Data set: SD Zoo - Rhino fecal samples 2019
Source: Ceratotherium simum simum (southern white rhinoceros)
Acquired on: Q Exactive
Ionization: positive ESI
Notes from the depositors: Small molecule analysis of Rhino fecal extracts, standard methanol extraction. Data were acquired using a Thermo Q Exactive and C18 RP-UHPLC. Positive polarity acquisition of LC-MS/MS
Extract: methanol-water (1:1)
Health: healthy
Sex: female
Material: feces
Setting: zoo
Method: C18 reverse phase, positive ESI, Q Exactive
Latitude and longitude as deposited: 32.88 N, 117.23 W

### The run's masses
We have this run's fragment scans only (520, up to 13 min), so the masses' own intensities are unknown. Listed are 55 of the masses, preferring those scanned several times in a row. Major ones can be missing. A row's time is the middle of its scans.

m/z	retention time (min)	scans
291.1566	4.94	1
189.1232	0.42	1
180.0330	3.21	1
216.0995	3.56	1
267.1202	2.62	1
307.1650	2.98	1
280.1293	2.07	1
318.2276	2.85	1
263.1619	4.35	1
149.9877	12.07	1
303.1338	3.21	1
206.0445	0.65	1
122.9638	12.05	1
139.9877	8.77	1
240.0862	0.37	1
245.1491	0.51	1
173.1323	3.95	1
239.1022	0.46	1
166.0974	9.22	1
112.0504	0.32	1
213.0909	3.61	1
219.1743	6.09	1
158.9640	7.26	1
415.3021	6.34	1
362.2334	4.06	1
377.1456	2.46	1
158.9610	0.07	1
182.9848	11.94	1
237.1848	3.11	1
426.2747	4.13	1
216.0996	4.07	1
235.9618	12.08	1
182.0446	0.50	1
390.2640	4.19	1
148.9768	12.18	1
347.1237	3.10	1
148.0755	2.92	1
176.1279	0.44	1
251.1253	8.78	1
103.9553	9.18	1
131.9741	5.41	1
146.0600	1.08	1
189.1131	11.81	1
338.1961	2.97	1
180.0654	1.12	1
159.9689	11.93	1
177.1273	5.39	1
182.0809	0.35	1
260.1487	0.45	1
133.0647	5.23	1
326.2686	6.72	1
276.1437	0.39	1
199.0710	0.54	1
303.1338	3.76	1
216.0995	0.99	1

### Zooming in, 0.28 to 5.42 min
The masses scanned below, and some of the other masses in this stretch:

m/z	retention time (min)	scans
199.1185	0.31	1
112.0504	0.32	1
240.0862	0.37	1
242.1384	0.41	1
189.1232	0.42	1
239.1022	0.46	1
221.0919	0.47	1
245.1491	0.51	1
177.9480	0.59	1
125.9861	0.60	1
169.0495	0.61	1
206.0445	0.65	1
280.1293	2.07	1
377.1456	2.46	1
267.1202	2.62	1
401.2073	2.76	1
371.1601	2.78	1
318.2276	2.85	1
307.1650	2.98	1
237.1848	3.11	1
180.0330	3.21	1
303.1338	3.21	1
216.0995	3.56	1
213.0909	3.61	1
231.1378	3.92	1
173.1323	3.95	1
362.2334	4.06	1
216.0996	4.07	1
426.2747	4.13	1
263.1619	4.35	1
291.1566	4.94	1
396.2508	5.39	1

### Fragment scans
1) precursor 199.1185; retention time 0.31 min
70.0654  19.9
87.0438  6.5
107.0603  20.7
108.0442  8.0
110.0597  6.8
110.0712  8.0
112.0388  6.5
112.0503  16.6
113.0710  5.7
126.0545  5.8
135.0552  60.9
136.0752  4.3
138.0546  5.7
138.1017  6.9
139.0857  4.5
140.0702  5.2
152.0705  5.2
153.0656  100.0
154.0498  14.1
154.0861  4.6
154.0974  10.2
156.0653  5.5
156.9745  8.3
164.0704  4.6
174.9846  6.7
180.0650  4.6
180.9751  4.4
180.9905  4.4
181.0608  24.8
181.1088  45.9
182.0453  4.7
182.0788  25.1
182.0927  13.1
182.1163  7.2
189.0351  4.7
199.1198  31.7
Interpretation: Tentative composition C8H15N4O2+.
Peak assignments: 70.0654: C4H8N+ | 87.0438: C4H7O2+ | 107.0603: C6H7N2+ loss of C2H8N2O2 | 108.0442: C6H6NO+ loss of C2H9N3O | 110.0597: C6H8NO+ loss of C2H7N3O | 110.0712: C5H8N3+ loss of C3H7NO2 | 112.0388: C5H6NO2+ loss of C3H9N3 | 112.0503: C4H6N3O+ loss of C4H9NO | 113.0710: C5H9N2O+ loss of C3H6N2O | 126.0545: C6H8NO2+ loss of C2H7N3 | 135.0552: C7H7N2O+ | 138.0546: C7H8NO2+ loss of CH7N3 | 138.1017: C7H12N3+ loss of CH3NO2 | 139.0857: C7H11N2O+ loss of CH4N2O | 140.0702: C7H10NO2+ loss of CH5N3 | 153.0656: C7H9N2O2+ loss of CH6N2 | 154.0974: C7H12N3O+ loss of CH3NO | 181.1088: C8H13N4O+ loss of H2O | 182.0927: C8H12N3O2+ loss of NH3 | 199.1198: C8H15N4O2+ (precursor)

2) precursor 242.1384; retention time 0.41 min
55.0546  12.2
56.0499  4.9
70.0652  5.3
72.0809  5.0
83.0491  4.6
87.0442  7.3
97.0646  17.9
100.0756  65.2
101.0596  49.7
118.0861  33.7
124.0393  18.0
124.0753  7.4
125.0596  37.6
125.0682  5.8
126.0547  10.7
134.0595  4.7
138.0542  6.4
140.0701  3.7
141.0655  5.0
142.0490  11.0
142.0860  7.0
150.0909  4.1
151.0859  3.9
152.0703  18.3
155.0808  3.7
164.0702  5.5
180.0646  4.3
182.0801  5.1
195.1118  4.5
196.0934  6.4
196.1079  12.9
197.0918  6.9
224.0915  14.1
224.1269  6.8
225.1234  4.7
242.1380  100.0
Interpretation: The ion is C12H20NO4+.
Peak assignments: 55.0546: C4H7+ | 56.0499: C3H6N+ | 70.0652: C4H8N+ | 72.0809: C4H10N+ | 83.0491: C5H7O+ | 87.0442: C4H7O2+ | 97.0646: C6H9O+ | 100.0756: C5H10NO+ | 101.0596: C5H9O2+ | 118.0861: C5H12NO2+ | 124.0393: C6H6NO2+ | 124.0753: C7H10NO+ | 125.0596: C7H9O2+ | 126.0547: C6H8NO2+ | 138.0542: C7H8NO2+ | 140.0701: C7H10NO2+ | 142.0490: C6H8NO3+ | 142.0860: C7H12NO2+ | 150.0909: C9H12NO+ loss of C3H8O3 | 152.0703: C8H10NO2+ loss of C4H10O2 | 164.0702: C9H10NO2+ | 180.0646: C9H10NO3+ | 242.1380: C12H20NO4+ (precursor)

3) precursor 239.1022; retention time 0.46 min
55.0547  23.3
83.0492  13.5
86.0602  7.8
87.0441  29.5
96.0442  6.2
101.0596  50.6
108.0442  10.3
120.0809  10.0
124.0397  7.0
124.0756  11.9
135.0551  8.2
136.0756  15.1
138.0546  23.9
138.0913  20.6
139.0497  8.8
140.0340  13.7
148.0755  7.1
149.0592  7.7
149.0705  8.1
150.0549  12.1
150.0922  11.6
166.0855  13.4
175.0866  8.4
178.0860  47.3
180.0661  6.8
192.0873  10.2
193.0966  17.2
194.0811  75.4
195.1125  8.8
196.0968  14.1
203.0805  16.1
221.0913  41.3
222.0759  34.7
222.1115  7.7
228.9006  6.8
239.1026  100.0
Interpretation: Ion C11H15N2O4+, likely [M+H]+ of C11H14N2O4; structure open.
Peak assignments: 55.0547: C4H7+ | 83.0492: C5H7O+ | 86.0602: C4H8NO+ | 87.0441: C4H7O2+ | 96.0442: C5H6NO+ | 101.0596: C5H9O2+ | 108.0442: C6H6NO+ | 120.0809: C8H10N+ | 124.0397: C6H6NO2+ | 124.0756: C7H10NO+ | 135.0551: C7H7N2O+ | 136.0756: C8H10NO+ | 138.0546: C7H8NO2+ | 138.0913: C8H12NO+ | 139.0497: C6H7N2O2+ | 140.0340: C6H6NO3+ loss of C5H9NO | 148.0755: C9H10NO+ loss of C2H5NO3 | 149.0592: C9H9O2+ loss of C2H6N2O2 | 149.0705: C8H9N2O+ loss of C3H6O3 | 150.0549: C8H8NO2+ loss of C3H7NO2 | 150.0922: C9H12NO+ loss of C2H3NO3 | 166.0855: C9H12NO2+ loss of C2H3NO2 | 175.0866: C10H11N2O+ loss of CH2O2 + H2O | 178.0860: C10H12NO2+ loss of CH3NO2 | 180.0661: C9H10NO3+ loss of C2H5NO | 193.0966: C10H13N2O2+ loss of CH2O2 | 194.0811: C10H12NO3+ loss of CH3NO | 195.1125: C10H15N2O2+ loss of CO2 | 196.0968: C10H14NO3+ loss of HNCO | 203.0805: C11H11N2O2+ loss of 2 H2O | 221.0913: C11H13N2O3+ loss of H2O | 222.0759: C11H12NO4+ loss of NH3 | 239.1026: C11H15N2O4+ (precursor)

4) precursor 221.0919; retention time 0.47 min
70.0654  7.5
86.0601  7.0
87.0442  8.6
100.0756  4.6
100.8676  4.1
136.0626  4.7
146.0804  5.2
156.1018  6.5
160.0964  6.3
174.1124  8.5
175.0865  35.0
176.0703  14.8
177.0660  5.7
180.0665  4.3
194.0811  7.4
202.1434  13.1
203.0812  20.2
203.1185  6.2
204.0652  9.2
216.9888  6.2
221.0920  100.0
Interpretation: The ion is C11H13N2O3+.
Peak assignments: 70.0654: C4H8N+ | 86.0601: C4H8NO+ | 87.0442: C4H7O2+ | 100.0756: C5H10NO+ | 136.0626: C7H8N2O+• | 175.0865: C10H11N2O+ loss of CH2O2 | 176.0703: C10H10NO2+ loss of CH3NO | 177.0660: C9H9N2O2+ loss of C2H4O | 180.0665: C9H10NO3+ loss of C2H3N | 194.0811: C10H12NO3+ loss of HCN | 203.0812: C11H11N2O2+ loss of H2O | 204.0652: C11H10NO3+ loss of NH3 | 221.0920: C11H13N2O3+ (precursor)

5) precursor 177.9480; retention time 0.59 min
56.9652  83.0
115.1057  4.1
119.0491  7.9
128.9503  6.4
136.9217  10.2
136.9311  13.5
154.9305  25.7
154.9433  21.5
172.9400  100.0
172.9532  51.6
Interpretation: Likely inorganic or metal-containing ion.

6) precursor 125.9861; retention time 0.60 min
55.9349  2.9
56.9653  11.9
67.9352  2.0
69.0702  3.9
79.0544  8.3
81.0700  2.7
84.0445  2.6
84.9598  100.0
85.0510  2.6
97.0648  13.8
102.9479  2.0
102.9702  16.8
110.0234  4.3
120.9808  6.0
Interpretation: Likely calcium adduct ion: CaC3H4NO2+.

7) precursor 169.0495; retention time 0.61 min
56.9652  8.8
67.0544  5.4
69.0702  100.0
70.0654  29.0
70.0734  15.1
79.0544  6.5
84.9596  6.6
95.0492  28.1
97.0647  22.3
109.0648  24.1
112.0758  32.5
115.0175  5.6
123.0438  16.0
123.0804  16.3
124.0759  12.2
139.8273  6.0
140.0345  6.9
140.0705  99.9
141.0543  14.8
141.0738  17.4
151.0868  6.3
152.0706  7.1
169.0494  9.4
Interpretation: Neutral losses: CO to 141.0543, CH2O2 to 123.0438, C2H2O3 to 95.0492. Fragments with one fitting formula: 141.0543 C7H9O3+, 140.0345 C6H6NO3+, 123.0438 C7H7O2+, 109.0648 C7H9O+, 97.0647 C6H9O+, 95.0492 C6H7O+, 79.0544 C6H7+, 67.0544 C5H7+. Formula: undetermined. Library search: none.

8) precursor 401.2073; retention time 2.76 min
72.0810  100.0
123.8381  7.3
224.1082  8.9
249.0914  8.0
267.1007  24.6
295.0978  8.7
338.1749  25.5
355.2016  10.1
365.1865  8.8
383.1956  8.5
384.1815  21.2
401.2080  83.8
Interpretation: Ion C22H29N2O5+, likely [M+H]+ of C22H28N2O5; structure open.
Peak assignments: 72.0810: C4H10N+ | 267.1007: C17H15O3+ | 338.1749: C21H24NO3+ loss of CH5NO2 | 355.2016: C21H27N2O3+ loss of CH2O2 | 365.1865: C22H25N2O3+ loss of 2 H2O | 383.1956: C22H27N2O4+ loss of H2O | 384.1815: C22H26NO5+ loss of NH3 | 401.2080: C22H29N2O5+ (precursor)

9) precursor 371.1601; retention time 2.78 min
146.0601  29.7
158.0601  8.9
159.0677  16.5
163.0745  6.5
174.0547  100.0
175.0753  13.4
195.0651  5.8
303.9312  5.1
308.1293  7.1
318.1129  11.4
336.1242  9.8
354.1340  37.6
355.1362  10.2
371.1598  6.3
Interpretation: The ion is C20H23N2O5+.
Peak assignments: 146.0601: C9H8NO+ | 158.0601: C10H8NO+ | 159.0677: C10H9NO+• | 163.0745: C10H11O2+ | 174.0547: C10H8NO2+ | 175.0753: C11H11O2+ | 195.0651: C10H11O4+ | 318.1129: C20H16NO3+ loss of 2 H2O + NH3 | 354.1340: C20H20NO5+ loss of NH3 | 371.1598: C20H23N2O5+ (precursor)

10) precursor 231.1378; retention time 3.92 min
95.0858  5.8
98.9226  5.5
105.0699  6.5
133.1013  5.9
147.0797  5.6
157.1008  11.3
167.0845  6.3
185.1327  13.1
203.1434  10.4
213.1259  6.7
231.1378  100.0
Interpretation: The ion is C15H19O2+. Class: Prenol lipids.
Peak assignments: 95.0858: C7H11+ | 105.0699: C8H9+ | 133.1013: C10H13+ loss of C5H6O2 | 147.0797: C10H11O+ loss of C5H8O | 157.1008: C12H13+ loss of C3H6O2 | 185.1327: C14H17+ loss of CH2O2 | 203.1434: C14H19O+ loss of CO | 231.1378: C15H19O2+ (precursor)

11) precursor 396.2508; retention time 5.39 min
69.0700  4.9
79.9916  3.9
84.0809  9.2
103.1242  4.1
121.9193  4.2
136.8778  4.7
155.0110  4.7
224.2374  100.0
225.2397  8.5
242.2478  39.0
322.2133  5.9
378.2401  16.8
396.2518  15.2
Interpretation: Ion C18H39NO6P+, likely [M+H]+ of C18H38NO6P; structure open.
Peak assignments: 69.0700: C5H9+ | 84.0809: C5H10N+ | 155.0110: C3H8O5P+ | 224.2374: C15H30N+ | 242.2478: C15H32NO+ | 322.2133: C15H33NO4P+ loss of C3H6O2 | 378.2401: C18H37NO5P+ loss of H2O | 396.2518: C18H39NO6P+ (precursor)

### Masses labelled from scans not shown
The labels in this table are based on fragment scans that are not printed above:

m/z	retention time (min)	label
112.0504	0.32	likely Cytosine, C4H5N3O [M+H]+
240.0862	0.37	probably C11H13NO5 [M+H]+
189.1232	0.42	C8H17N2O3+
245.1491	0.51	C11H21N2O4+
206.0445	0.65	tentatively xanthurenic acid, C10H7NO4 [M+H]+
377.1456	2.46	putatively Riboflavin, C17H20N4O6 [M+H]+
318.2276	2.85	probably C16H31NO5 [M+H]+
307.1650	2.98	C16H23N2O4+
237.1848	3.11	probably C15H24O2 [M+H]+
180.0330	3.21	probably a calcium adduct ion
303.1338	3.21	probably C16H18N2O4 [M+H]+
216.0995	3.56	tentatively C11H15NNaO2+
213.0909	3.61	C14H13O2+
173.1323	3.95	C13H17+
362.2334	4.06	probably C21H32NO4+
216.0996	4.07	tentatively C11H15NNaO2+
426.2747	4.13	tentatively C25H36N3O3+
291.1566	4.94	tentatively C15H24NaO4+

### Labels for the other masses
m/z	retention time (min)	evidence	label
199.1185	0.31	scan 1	tentatively C8H15N4O2+
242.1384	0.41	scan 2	C12H20NO4+
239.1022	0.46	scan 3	probably C11H14N2O4 [M+H]+
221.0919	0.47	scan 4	C11H13N2O3+
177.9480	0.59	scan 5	probably an inorganic or metal-containing ion
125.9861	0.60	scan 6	probably a calcium adduct ion
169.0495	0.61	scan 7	unassigned
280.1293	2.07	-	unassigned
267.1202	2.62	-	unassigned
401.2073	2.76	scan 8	probably C22H28N2O5 [M+H]+
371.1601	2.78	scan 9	C20H23N2O5+
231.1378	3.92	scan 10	C15H19O2+
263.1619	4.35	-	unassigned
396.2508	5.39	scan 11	probably C18H38NO6P [M+H]+